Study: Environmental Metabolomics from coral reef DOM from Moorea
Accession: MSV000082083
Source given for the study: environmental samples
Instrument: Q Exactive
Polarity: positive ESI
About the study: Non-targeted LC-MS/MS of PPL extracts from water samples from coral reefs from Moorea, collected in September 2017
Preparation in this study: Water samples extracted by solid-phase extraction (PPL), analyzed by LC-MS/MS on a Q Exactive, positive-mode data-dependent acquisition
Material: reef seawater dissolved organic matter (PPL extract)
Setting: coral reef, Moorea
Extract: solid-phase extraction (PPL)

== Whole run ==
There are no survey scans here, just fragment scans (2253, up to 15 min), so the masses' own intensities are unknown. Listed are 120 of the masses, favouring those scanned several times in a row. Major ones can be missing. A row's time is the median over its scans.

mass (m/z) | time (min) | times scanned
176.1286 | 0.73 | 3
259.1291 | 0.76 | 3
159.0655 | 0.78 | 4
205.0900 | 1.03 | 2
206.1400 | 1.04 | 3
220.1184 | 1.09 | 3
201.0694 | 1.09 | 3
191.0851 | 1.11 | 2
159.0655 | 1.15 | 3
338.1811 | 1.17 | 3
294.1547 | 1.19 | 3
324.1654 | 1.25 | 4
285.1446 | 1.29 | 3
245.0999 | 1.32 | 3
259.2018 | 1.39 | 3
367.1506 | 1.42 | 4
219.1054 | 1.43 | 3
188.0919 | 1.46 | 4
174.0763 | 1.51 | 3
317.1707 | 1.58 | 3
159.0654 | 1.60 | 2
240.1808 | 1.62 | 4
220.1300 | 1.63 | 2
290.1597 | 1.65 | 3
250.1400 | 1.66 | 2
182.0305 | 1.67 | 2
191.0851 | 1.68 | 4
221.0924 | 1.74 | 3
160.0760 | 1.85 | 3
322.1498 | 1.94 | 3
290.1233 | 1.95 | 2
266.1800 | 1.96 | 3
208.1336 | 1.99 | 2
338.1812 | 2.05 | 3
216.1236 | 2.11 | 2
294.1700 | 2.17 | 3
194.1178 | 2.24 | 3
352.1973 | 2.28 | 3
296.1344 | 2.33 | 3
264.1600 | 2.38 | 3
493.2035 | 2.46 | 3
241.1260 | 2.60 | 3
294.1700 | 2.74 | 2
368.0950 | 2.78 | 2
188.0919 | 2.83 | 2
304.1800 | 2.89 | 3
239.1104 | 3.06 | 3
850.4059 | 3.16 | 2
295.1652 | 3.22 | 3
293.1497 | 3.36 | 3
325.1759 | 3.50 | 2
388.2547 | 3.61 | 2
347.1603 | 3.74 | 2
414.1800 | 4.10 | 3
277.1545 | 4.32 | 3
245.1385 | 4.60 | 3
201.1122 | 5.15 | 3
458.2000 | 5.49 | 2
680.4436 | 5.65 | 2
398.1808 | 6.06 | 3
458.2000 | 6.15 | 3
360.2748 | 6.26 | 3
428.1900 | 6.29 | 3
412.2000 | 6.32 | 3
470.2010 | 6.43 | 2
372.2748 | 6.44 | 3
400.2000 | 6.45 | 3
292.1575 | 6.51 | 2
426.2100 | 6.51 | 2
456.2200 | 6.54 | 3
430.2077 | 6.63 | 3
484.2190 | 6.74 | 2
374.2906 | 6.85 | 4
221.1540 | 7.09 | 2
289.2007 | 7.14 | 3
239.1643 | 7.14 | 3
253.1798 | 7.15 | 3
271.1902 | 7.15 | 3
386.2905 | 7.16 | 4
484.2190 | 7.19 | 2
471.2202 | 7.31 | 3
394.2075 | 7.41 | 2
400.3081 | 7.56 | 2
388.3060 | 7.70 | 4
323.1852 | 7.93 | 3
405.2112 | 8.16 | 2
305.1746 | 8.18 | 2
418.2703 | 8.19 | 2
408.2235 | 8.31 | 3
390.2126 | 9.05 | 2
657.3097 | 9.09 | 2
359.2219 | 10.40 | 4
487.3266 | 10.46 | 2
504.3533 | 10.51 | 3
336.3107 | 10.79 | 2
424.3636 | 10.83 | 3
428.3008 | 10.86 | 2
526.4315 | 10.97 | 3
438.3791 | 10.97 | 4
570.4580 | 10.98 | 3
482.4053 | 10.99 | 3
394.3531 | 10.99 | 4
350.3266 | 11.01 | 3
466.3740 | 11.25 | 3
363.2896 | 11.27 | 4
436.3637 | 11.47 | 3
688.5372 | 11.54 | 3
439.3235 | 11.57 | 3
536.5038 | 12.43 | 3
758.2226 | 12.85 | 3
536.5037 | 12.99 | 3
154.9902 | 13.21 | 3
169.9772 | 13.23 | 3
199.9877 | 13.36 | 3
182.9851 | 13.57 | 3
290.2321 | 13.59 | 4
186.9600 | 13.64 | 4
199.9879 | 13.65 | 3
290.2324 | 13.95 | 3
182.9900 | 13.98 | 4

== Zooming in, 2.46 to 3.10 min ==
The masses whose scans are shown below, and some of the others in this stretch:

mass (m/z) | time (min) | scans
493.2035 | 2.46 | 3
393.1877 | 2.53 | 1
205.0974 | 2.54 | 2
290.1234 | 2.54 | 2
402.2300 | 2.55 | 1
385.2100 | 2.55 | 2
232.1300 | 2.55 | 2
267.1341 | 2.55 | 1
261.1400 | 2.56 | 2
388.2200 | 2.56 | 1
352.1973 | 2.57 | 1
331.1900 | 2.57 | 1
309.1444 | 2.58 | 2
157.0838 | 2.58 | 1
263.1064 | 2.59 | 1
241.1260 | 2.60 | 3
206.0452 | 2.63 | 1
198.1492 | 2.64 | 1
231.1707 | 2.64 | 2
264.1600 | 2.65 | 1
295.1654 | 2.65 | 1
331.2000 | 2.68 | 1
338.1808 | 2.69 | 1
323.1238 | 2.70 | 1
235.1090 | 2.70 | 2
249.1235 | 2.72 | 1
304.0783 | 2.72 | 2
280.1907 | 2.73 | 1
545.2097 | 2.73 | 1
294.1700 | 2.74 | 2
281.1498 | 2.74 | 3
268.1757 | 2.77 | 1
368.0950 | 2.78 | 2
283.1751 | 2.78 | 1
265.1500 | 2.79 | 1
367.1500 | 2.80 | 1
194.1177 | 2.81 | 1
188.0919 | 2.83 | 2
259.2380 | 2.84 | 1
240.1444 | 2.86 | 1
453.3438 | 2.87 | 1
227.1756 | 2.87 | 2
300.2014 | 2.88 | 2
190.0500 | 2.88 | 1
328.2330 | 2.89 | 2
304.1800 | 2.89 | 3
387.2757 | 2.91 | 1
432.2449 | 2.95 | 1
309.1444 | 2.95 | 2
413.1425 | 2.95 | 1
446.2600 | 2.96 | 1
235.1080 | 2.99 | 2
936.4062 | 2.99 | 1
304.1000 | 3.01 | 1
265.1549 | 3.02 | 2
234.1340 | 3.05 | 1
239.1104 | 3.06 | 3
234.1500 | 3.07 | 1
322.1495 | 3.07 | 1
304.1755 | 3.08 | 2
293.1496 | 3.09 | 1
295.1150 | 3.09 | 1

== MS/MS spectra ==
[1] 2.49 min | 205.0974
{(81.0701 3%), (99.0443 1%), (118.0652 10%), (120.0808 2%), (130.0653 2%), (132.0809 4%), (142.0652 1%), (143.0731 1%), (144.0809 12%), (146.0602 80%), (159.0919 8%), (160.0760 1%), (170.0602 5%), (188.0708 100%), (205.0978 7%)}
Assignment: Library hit: Tryptophan; C11H12N2O2; [M+H]+; NC(Cc1c[nH]c2ccccc12)C(=O)O. Ambiguous: O=C(O)CNCc1c[nH]c2ccccc12 fits too. Belongs to Indoles and derivatives.
Peaks: 118.0652 C8H8N+ (C3H5NO2 lost); 130.0653 C9H8N+ (C2H5NO2 lost); 132.0809 C9H10N+ (C2H3NO2 lost); 142.0652 C10H8N+ (CH5NO2 lost); 144.0809 C10H10N+ (CH3NO2 lost); 146.0602 C9H8NO+ (C2H5NO lost); 159.0919 C10H11N2+ (CH2O2 lost); 160.0760 C10H10NO+ (CH3NO lost); 170.0602 C11H8NO+ (H2O + NH3 lost); 188.0708 C11H10NO2+ (NH3 lost); 205.0978 C11H13N2O2+ (precursor)

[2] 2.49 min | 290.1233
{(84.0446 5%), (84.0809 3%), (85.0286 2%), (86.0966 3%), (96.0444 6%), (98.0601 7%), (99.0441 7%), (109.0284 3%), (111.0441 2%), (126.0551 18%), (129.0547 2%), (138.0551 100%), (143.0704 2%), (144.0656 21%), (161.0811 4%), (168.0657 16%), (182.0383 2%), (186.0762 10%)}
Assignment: Composition C12H20NO7+; not identified further. Likely class: Organooxygen compounds.
Peaks: 84.0446 C4H6NO+; 96.0444 C5H6NO+; 98.0601 C5H8NO+; 99.0441 C5H7O2+; 126.0551 C6H8NO2+; 138.0551 C7H8NO2+; 144.0656 C6H10NO3+; 168.0657 C8H10NO3+; 186.0762 C8H12NO4+

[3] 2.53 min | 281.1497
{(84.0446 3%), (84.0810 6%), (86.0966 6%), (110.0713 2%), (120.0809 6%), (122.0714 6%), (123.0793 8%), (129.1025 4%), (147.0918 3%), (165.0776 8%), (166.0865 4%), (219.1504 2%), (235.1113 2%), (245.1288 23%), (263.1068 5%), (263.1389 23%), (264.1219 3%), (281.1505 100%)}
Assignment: Composition C14H21N2O4+; not identified further.
Peaks: 84.0446 C4H6NO+; 84.0810 C5H10N+; 86.0966 C5H12N+; 120.0809 C8H10N+; 129.1025 C6H13N2O+; 147.0918 C9H11N2+; 165.0776 C9H11NO2+•; 166.0865 C9H12NO2+; 245.1288 C14H17N2O2+ (2 H2O lost); 263.1389 C14H19N2O3+ (H2O lost); 281.1505 C14H21N2O4+ (precursor)

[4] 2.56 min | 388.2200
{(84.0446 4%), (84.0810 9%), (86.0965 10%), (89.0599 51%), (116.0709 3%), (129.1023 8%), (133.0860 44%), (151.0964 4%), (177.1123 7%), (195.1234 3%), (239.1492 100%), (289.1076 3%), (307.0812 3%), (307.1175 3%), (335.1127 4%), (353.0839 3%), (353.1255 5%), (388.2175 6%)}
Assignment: Likely formula C15H30O10 ([M+NH4]+, ion C15H34NO10+).
Peaks: 89.0599 C4H9O2+; 133.0860 C6H13O3+; 177.1123 C8H17O4+; 239.1492 C10H23O6+; 388.2175 C15H34NO10+ (precursor)

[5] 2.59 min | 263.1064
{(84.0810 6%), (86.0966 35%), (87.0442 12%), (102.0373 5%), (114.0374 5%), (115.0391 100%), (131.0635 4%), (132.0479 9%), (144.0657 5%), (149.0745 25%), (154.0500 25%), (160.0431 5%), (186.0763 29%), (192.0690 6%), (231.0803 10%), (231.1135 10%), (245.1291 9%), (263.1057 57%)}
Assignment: Composition C10H19N2O4S+; not identified further. Likely class: Carboxylic acids and derivatives.
Peaks: 84.0810 C5H10N+; 86.0966 C5H12N+; 87.0442 C4H7O2+; 102.0373 C4H8NS+; 114.0374 C5H8NS+; 115.0391 C5H7O3+; 131.0635 C5H11N2S+; 132.0479 C5H10NOS+; 144.0657 C6H10NO3+; 149.0745 C5H13N2OS+; 154.0500 C7H8NO3+; 160.0431 C6H10NO2S+; 186.0763 C8H12NO4+ (C2H7NS lost); 192.0690 C7H14NO3S+ (C3H5NO lost); 231.0803 C9H15N2O3S+ (CH4O lost); 263.1057 C10H19N2O4S+ (precursor)

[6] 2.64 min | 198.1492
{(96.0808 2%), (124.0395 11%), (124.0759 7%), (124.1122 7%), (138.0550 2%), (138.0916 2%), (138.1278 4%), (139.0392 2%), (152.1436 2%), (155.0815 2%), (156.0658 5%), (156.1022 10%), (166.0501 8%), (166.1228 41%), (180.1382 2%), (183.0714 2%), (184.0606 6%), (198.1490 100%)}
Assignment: Composition C11H20NO2+; not identified further.
Peaks: 96.0808 C6H10N+; 124.0759 C7H10NO+ (C4H10O lost); 124.1122 C8H14N+ (C3H6O2 lost); 138.0916 C8H12NO+ (C3H8O lost); 138.1278 C9H16N+ (C2H4O2 lost); 152.1436 C10H18N+ (CH2O2 lost); 156.1022 C8H14NO2+ (C3H6 lost); 166.1228 C10H16NO+ (CH4O lost); 180.1382 C11H18NO+ (H2O lost); 198.1490 C11H20NO2+ (precursor)

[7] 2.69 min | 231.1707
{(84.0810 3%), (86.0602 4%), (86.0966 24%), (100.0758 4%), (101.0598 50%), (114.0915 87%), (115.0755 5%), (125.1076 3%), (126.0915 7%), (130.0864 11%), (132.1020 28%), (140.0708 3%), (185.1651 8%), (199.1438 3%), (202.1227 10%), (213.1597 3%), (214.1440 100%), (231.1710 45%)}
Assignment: Likely formula C11H22N2O3 ([M+H]+, ion C11H23N2O3+).
Peaks: 86.0966 C5H12N+; 101.0598 C5H9O2+; 114.0915 C6H12NO+; 115.0755 C6H11O2+; 126.0915 C7H12NO+; 130.0864 C6H12NO2+; 132.1020 C6H14NO2+ (C5H9NO lost); 185.1651 C10H21N2O+ (CH2O2 lost); 214.1440 C11H20NO3+ (NH3 lost); 231.1710 C11H23N2O3+ (precursor)

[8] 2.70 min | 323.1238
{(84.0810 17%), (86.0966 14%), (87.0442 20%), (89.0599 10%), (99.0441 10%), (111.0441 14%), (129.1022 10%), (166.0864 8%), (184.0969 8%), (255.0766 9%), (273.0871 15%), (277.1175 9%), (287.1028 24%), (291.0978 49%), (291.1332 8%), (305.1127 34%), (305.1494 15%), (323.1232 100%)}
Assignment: Composition C15H19N2O6+; not identified further.
Peaks: 84.0810 C5H10N+; 86.0966 C5H12N+; 87.0442 C4H7O2+; 89.0599 C4H9O2+; 99.0441 C5H7O2+; 111.0441 C6H7O2+; 129.1022 C6H13N2O+; 166.0864 C9H12NO2+; 184.0969 C9H14NO3+; 255.0766 C14H11N2O3+; 273.0871 C14H13N2O4+; 277.1175 C14H17N2O4+ (CH2O2 lost); 287.1028 C15H15N2O4+ (2 H2O lost); 291.0978 C14H15N2O5+ (CH4O lost); 305.1127 C15H17N2O5+ (H2O lost); 323.1232 C15H19N2O6+ (precursor)

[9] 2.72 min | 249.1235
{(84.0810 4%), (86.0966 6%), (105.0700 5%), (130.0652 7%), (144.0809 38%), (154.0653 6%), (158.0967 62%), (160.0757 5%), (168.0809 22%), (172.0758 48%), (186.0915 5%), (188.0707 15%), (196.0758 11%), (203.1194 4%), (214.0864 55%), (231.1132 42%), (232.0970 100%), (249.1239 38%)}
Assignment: Likely formula C13H16N2O3 ([M+H]+, ion C13H17N2O3+).
Peaks: 84.0810 C5H10N+; 86.0966 C5H12N+; 105.0700 C8H9+; 130.0652 C9H8N+; 144.0809 C10H10N+; 154.0653 C11H8N+; 158.0967 C11H12N+ (C2H5NO3 lost); 160.0757 C10H10NO+ (C3H7NO2 lost); 168.0809 C12H10N+; 172.0758 C11H10NO+ (C2H7NO2 lost); 186.0915 C12H12NO+ (CH5NO2 lost); 188.0707 C11H10NO2+ (C2H7NO lost); 196.0758 C13H10NO+ (2 H2O + NH3 lost); 214.0864 C13H12NO2+ (H2O + NH3 lost); 231.1132 C13H15N2O2+ (H2O lost); 232.0970 C13H14NO3+ (NH3 lost); 249.1239 C13H17N2O3+ (precursor)
Structure candidates for C13H16N2O3 [M+H]+, most likely first: 2-amino-3-[2-(2-hydroxyethyl)-1H-indol-3-yl]propanoic acid, NC(Cc1c(CCO)[nH]c2ccccc12)C(=O)O: 0.19; NC(CC12OCCC1Nc1ccccc12)C(=O)O: 0.03; NC(CC12CCOC1Nc1ccccc12)C(=O)O: 0.03; none of these: 0.75

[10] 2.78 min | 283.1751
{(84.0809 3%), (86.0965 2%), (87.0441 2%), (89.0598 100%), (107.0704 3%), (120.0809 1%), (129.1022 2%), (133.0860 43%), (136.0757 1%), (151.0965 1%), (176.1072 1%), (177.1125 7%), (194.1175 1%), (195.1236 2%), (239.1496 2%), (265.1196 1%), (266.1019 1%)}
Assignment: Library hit: Hexaethylene glycol; C12H26O7; [M+H]+; OCCOCCOCCOCCOCCOCCO. Compound class: Organic oxygen compounds / Organooxygen compounds.
Peaks: 87.0441 C4H7O2+; 89.0598 C4H9O2+ (*CCOCCO); 133.0860 C6H13O3+ (*CCOCCOCCO); 151.0965 C6H15O4+ (*OCCOCCOCCO); 177.1125 C8H17O4+ (*CCOCCOCCOCCO); 195.1236 C8H19O5+ (*OCCOCCOCCOCCO); 239.1496 C10H23O6+ (C2H4O lost)

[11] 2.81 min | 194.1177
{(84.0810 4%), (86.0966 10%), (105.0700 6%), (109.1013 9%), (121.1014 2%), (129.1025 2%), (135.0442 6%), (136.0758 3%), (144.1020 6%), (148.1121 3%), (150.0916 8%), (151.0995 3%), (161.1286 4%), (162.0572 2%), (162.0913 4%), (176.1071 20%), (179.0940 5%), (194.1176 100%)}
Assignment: Composition C11H16NO2+; not identified further.
Peaks: 84.0810 C5H10N+; 86.0966 C5H12N+; 105.0700 C8H9+ (C3H7NO2 lost); 109.1013 C8H13+ (C3H3NO2 lost); 121.1014 C9H13+ (C2H3NO2 lost); 135.0442 C8H7O2+ (C3H9N lost); 136.0758 C8H10NO+ (C3H6O lost); 144.1020 C7H14NO2+ (C4H2 lost); 148.1121 C10H14N+ (CH2O2 lost); 150.0916 C9H12NO+ (C2H4O lost); 151.0995 C9H13NO+•; 162.0913 C10H12NO+ (CH4O lost); 176.1071 C11H14NO+ (H2O lost); 179.0940 C10H13NO2+•; 194.1176 C11H16NO2+ (precursor)

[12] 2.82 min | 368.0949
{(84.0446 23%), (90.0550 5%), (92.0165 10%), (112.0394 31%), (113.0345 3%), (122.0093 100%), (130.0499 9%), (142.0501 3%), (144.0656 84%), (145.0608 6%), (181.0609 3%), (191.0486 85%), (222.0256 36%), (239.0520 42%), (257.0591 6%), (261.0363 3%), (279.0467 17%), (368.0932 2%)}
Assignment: Likely formula C12H21N3O6S2 ([M+H]+, ion C12H22N3O6S2+).
Peaks: 84.0446 C4H6NO+; 90.0550 C3H8NO2+; 92.0165 C2H6NOS+; 112.0394 C5H6NO2+; 130.0499 C5H8NO3+; 144.0656 C6H10NO3+; 145.0608 C5H9N2O3+; 191.0486 C6H11N2O3S+; 222.0256 C7H12NO3S2+; 239.0520 C7H15N2O3S2+; 257.0591 C10H13N2O4S+; 279.0467 C9H15N2O4S2+ (C3H7NO2 lost); 368.0932 C12H22N3O6S2+ (precursor)

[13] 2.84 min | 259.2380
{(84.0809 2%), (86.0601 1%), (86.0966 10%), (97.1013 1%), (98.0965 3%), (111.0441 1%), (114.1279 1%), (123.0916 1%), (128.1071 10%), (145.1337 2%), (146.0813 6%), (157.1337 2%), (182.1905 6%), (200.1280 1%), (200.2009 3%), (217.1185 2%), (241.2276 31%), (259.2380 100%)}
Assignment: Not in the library, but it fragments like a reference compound (CC(=O)NCCCCCNC(C)CO) offset by +56.0626 = +C4H8. Formula C14H30N2O2, [M+H]+. The formula is firmer than the structure.
Peaks: 84.0809 C5H10N+; 86.0966 C5H12N+; 128.1071 C7H14NO+; 145.1337 C7H17N2O+; 182.1905 C12H24N+ (C2H7NO2 lost); 200.2009 C12H26NO+ (C2H5NO lost); 241.2276 C14H29N2O+ (H2O lost); 259.2380 C14H31N2O2+ (precursor)

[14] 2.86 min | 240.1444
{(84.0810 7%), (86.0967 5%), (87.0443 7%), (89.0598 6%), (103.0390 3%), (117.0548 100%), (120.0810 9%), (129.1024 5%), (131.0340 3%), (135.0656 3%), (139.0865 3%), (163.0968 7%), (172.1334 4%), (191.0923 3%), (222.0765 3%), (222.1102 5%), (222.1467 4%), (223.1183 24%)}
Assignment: Composition C9H22NO6+; not identified further. Likely class: Carboxylic acids and derivatives.
Peaks: 87.0443 C4H7O2+; 89.0598 C4H9O2+; 117.0548 C5H9O3+; 163.0968 C7H15O4+ (C2H7NO2 lost); 223.1183 C9H19O6+ (NH3 lost)

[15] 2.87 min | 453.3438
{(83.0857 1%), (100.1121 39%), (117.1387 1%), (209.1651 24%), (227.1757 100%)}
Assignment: Composition C24H45N4O4+; not identified further.
Peaks: 100.1121 C6H14N+; 209.1651 C12H21N2O+; 227.1757 C12H23N2O2+

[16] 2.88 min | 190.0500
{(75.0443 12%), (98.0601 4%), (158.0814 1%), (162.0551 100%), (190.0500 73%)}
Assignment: Likely formula C10H7NO3 ([M+H]+, ion C10H8NO3+).
Peaks: 162.0551 C9H8NO2+ (CO lost); 190.0500 C10H8NO3+ (precursor)
Structure candidates for C10H7NO3 [M+H]+, most likely first: Kynurenic acid, O=C(O)c1cc(=O)c2ccccc2[nH]1: 0.32; (8-hydroxyquinolin-2-yl) formate, O=COc1ccc2cccc(O)c2n1: 0.06; none of these: 0.62

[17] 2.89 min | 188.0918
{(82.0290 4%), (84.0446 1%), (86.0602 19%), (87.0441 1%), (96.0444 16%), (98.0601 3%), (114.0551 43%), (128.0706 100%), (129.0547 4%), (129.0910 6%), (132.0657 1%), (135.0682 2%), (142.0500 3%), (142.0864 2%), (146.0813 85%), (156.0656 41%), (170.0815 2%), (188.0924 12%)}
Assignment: Likely formula C8H13NO4 ([M+H]+, ion C8H14NO4+).
Peaks: 82.0290 C4H4NO+; 86.0602 C4H8NO+; 96.0444 C5H6NO+ (C3H8O3 lost); 114.0551 C5H8NO2+ (C3H6O2 lost); 128.0706 C6H10NO2+ (C2H4O2 lost); 129.0910 C7H13O2+ (CHNO2 lost); 146.0813 C6H12NO3+ (C2H2O lost); 156.0656 C7H10NO3+ (CH4O lost); 188.0924 C8H14NO4+ (precursor)
Structure candidates for C8H13NO4 [M+H]+, most likely first: methyl (2S,4R)-1-acetyl-4-hydroxypyrrolidine-2-carboxylate, COC(=O)C1CC(O)CN1C(C)=O: 0.09; methyl (Z)-2-acetamido-4-methoxybut-2-enoate, COCC=C(NC(C)=O)C(=O)OC: 0.06; none of these: 0.85

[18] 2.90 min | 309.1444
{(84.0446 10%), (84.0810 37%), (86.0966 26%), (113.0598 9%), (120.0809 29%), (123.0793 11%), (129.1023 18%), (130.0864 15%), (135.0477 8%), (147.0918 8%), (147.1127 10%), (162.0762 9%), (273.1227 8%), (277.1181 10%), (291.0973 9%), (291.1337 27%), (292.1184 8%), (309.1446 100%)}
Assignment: Likely formula C15H20N2O5 ([M+H]+, ion C15H21N2O5+).
Peaks: 84.0446 C4H6NO+; 84.0810 C5H10N+; 86.0966 C5H12N+; 113.0598 C6H9O2+; 120.0809 C8H10N+; 129.1023 C6H13N2O+; 130.0864 C6H12NO2+; 147.0918 C9H11N2+; 147.1127 C6H15N2O2+; 162.0762 C6H12NO4+; 273.1227 C15H17N2O3+ (2 H2O lost); 277.1181 C14H17N2O4+ (CH4O lost); 291.1337 C15H19N2O4+ (H2O lost); 292.1184 C15H18NO5+ (NH3 lost); 309.1446 C15H21N2O5+ (precursor)
Structure candidates for C15H20N2O5 [M+H]+, most likely first: NC(Cc1ccccc1)C(=O)NC(CCCC(=O)O)C(=O)O (in silico): 0.08; NCCCCC(NC(=O)Cc1ccc(C(=O)O)cc1)C(=O)O (in silico): 0.04; NCCCCC(NC(=O)C=Cc1ccc(O)c(O)c1)C(=O)O (in silico): 0.03; none of these: 0.85

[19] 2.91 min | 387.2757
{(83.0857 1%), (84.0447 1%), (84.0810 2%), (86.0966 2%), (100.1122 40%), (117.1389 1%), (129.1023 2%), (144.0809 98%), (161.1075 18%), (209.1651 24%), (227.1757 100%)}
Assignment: Likely formula C22H34N4O2 ([M+H]+, ion C22H35N4O2+). Likely class: Indoles and derivatives.
Peaks: 100.1122 C6H14N+; 144.0809 C10H10N+; 161.1075 C10H13N2+; 209.1651 C12H21N2O+; 227.1757 C12H23N2O2+

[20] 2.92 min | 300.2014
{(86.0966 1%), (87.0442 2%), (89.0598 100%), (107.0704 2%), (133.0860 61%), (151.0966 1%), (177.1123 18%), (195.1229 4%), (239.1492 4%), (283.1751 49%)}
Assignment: Hexaethylene glycol, OCCOCCOCCOCCOCCOCCO; C12H26O7, [M+NH4]+. No standard was run. Likely class: Organooxygen compounds.
Peaks: 89.0598 C4H9O2+ (*CCOCCO); 133.0860 C6H13O3+ (*CCOCCOCCO); 283.1751 C12H27O7+ (NH3 lost)
Structure candidates for C12H26O7 [M+NH4]+, most likely first: Hexaethylene glycol, OCCOCCOCCOCCOCCOCCO: 0.95; none of these: 0.05

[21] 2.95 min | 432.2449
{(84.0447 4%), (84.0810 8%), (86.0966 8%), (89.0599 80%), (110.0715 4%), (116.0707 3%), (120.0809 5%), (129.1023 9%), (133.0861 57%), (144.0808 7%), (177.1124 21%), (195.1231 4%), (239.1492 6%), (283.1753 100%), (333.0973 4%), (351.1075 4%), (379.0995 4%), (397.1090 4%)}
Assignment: Tentative composition C17H38NO11+.
Peaks: 89.0599 C4H9O2+; 133.0861 C6H13O3+; 177.1124 C8H17O4+; 239.1492 C10H23O6+; 283.1753 C12H27O7+
Structure candidates for C17H34O11 [M+NH4]+, most likely first: OCCOCCOCCOCCOCCOCCOC1OCC(O)C(O)C1O (in silico): 0.09; O=C(O)OCCOCCOCCOCCOCCOCCOCCOCCO: 0.08; OCCOCCOCCOCCOCCOCCOC1OC(CO)C(O)C1O (in silico): 0.04; none of these: 0.79

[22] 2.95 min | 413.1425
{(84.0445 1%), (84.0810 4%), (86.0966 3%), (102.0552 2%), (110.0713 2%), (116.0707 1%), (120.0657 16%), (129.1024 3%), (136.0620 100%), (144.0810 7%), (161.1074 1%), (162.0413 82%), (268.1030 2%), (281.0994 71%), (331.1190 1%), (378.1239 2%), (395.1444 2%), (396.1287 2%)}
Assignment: Formula C15H20N6O8, ion [M+H]+. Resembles N6-Threonylcarbamoyladenosine (CC(O)C(NC(=O)Nc1ncnc2c1ncn2C1OC(CO)C(O)C1O)C(=O)O) but not peak for peak; possibly an isomer. (Nucleosides, nucleotides, and analogues > Purine nucleosides).
Peaks: 102.0552 C4H8NO2+; 120.0657 C4H10NO3+; 136.0620 C5H6N5+; 162.0413 C6H4N5O+; 281.0994 C10H13N6O4+

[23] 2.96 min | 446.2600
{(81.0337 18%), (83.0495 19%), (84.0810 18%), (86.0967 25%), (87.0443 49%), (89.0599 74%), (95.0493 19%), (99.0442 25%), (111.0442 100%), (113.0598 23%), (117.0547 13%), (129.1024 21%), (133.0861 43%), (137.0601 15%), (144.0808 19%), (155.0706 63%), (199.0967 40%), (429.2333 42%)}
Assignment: Composition C18H40NO11+; not identified further. Likely class: Organooxygen compounds.
Peaks: 81.0337 C5H5O+; 83.0495 C5H7O+; 87.0443 C4H7O2+; 89.0599 C4H9O2+; 95.0493 C6H7O+; 99.0442 C5H7O2+; 111.0442 C6H7O2+; 113.0598 C6H9O2+; 117.0547 C5H9O3+; 133.0861 C6H13O3+; 137.0601 C8H9O2+; 155.0706 C8H11O3+; 199.0967 C10H15O4+; 429.2333 C18H37O11+ (NH3 lost)

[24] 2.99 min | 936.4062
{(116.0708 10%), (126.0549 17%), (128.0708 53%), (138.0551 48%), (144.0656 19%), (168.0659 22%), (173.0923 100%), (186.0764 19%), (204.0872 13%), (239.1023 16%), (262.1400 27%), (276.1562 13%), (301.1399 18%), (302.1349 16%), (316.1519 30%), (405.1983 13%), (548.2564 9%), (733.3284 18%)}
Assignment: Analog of (NAG)(anNAM)-AemG (CC(=O)NC1C(OC2C3COC(O3)C(NC(C)=O)C2OC(C)C(=O)NC(C)C(=O)NC(CCC(=O)NC(CCCC(N)C(=O)O)C(=O)NCC(=O)O)C(=O)O)OC(CO)C(O)C1O); mass difference +28.0313, +C2H4. So [M+H]+ of C38H61N7O20. The formula is firmer than the structure.
Peaks: 116.0708 C5H10NO2+; 126.0549 C6H8NO2+; 128.0708 C6H10NO2+; 138.0551 C7H8NO2+; 144.0656 C6H10NO3+; 168.0659 C8H10NO3+; 173.0923 C7H13N2O3+; 186.0764 C8H12NO4+; 239.1023 C11H15N2O4+; 302.1349 C12H20N3O6+

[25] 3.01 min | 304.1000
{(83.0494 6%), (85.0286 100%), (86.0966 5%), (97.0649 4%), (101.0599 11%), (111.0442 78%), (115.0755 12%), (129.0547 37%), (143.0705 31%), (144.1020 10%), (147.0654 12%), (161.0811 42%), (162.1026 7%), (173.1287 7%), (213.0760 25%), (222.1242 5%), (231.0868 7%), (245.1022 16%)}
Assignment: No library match. Formula candidates: C10H19NNaO8+, score 0.26. Small ions: 161.0811 C7H13O4+, 147.0654 C6H11O4+, 144.1020 C7H14NO2+, 143.0705 C7H11O3+, 129.0547 C6H9O3+, 115.0755 C6H11O2+, 111.0442 C6H7O2+, 101.0599 C5H9O2+, 86.0966 C5H12N+, 85.0286 C4H5O2+, 83.0494 C5H7O+.

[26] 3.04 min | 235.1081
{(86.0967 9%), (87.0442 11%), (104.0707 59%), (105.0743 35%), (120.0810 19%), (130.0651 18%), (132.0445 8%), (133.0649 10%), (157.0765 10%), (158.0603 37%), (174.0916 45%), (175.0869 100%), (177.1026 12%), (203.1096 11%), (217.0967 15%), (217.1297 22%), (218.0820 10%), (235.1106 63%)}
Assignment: Composition C12H15N2O3+; not identified further. This scan alone may not settle the call.
Peaks: 87.0442 C4H7O2+; 104.0707 C4H10NO2+; 120.0810 C8H10N+; 130.0651 C9H8N+; 132.0445 C8H6NO+; 133.0649 C9H9O+; 157.0765 C10H9N2+ (C2H6O3 lost); 158.0603 C10H8NO+ (C2H7NO2 lost); 174.0916 C11H12NO+ (CH3NO2 lost); 175.0869 C10H11N2O+ (C2H4O2 lost); 177.1026 C10H13N2O+ (C2H2O2 lost); 217.0967 C12H13N2O2+ (H2O lost); 218.0820 C12H12NO3+ (NH3 lost); 235.1106 C12H15N2O3+ (precursor)

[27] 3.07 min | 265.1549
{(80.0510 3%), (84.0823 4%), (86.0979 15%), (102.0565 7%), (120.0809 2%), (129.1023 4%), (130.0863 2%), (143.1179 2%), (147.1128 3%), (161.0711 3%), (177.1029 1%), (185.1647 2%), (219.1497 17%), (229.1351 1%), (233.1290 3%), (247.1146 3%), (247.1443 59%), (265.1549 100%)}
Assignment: Composition C14H21N2O3+; not identified further.
Peaks: 129.1023 C6H13N2O+; 147.1128 C6H15N2O2+; 161.0711 C9H9N2O+; 219.1497 C13H19N2O+ (CH2O2 lost); 233.1290 C13H17N2O2+ (CH4O lost); 247.1443 C14H19N2O2+ (H2O lost); 265.1549 C14H21N2O3+ (precursor)

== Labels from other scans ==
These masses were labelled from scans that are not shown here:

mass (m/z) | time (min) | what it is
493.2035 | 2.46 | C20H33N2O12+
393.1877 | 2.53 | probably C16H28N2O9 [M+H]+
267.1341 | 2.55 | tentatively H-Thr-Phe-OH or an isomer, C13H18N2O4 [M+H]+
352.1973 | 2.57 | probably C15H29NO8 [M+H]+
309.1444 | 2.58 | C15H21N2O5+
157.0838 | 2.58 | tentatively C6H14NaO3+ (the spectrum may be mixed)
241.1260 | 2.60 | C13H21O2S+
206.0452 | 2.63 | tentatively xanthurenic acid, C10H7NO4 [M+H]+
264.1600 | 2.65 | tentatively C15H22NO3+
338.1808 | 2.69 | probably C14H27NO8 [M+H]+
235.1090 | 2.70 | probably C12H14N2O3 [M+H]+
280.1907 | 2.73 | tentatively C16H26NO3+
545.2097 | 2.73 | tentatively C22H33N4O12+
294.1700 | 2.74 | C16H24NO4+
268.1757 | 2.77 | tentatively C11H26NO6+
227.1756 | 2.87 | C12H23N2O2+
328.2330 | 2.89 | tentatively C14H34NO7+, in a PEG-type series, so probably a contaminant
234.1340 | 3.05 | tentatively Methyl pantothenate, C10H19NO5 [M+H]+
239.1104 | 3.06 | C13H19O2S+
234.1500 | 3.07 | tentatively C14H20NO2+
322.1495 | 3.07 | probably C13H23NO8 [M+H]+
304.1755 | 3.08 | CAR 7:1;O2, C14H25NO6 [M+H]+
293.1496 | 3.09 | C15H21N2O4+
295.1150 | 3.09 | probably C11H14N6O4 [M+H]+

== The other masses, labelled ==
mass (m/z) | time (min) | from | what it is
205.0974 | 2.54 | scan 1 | putatively Tryptophan or an isomer, C11H12N2O2 [M+H]+
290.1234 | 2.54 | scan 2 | C12H20NO7+
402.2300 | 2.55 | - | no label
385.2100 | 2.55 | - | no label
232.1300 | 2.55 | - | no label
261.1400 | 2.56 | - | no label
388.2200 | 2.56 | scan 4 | probably C15H30O10 [M+NH4]+
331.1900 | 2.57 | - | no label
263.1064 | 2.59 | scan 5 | C10H19N2O4S+
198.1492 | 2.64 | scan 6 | C11H20NO2+
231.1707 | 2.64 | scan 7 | probably C11H22N2O3 [M+H]+
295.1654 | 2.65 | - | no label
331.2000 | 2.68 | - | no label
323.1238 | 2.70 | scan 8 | C15H19N2O6+
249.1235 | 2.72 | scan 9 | probably C13H16N2O3 [M+H]+
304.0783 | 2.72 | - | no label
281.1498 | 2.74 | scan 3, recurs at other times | C14H21N2O4+ (perhaps background, or a peak's tail)
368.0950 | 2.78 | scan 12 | probably C12H21N3O6S2 [M+H]+
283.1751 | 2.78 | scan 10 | putatively Hexaethylene glycol, C12H26O7 [M+H]+, usually a lab contaminant
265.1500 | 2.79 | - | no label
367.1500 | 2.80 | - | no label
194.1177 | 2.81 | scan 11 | C11H16NO2+
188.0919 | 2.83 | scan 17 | probably C8H13NO4 [M+H]+
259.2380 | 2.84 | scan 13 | probably C14H30N2O2 [M+H]+
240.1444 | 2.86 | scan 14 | C9H22NO6+, in a PEG-type series, so probably a contaminant
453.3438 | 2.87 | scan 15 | C24H45N4O4+
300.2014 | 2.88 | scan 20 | Hexaethylene glycol, C12H26O7 [M+NH4]+, usually a lab contaminant
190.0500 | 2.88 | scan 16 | probably C10H7NO3 [M+H]+
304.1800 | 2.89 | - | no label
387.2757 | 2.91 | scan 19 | probably C22H34N4O2 [M+H]+
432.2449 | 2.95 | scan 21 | tentatively C17H38NO11+
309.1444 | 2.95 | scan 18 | probably C15H20N2O5 [M+H]+
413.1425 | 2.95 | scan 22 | tentatively N6-Threonylcarbamoyladenosine or an isomer, C15H20N6O8 [M+H]+
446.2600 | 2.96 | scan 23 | C18H40NO11+
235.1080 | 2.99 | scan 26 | probably C12H15N2O3+
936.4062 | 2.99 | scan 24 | probably C38H61N7O20 [M+H]+
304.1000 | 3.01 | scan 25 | no label
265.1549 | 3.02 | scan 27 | C14H21N2O3+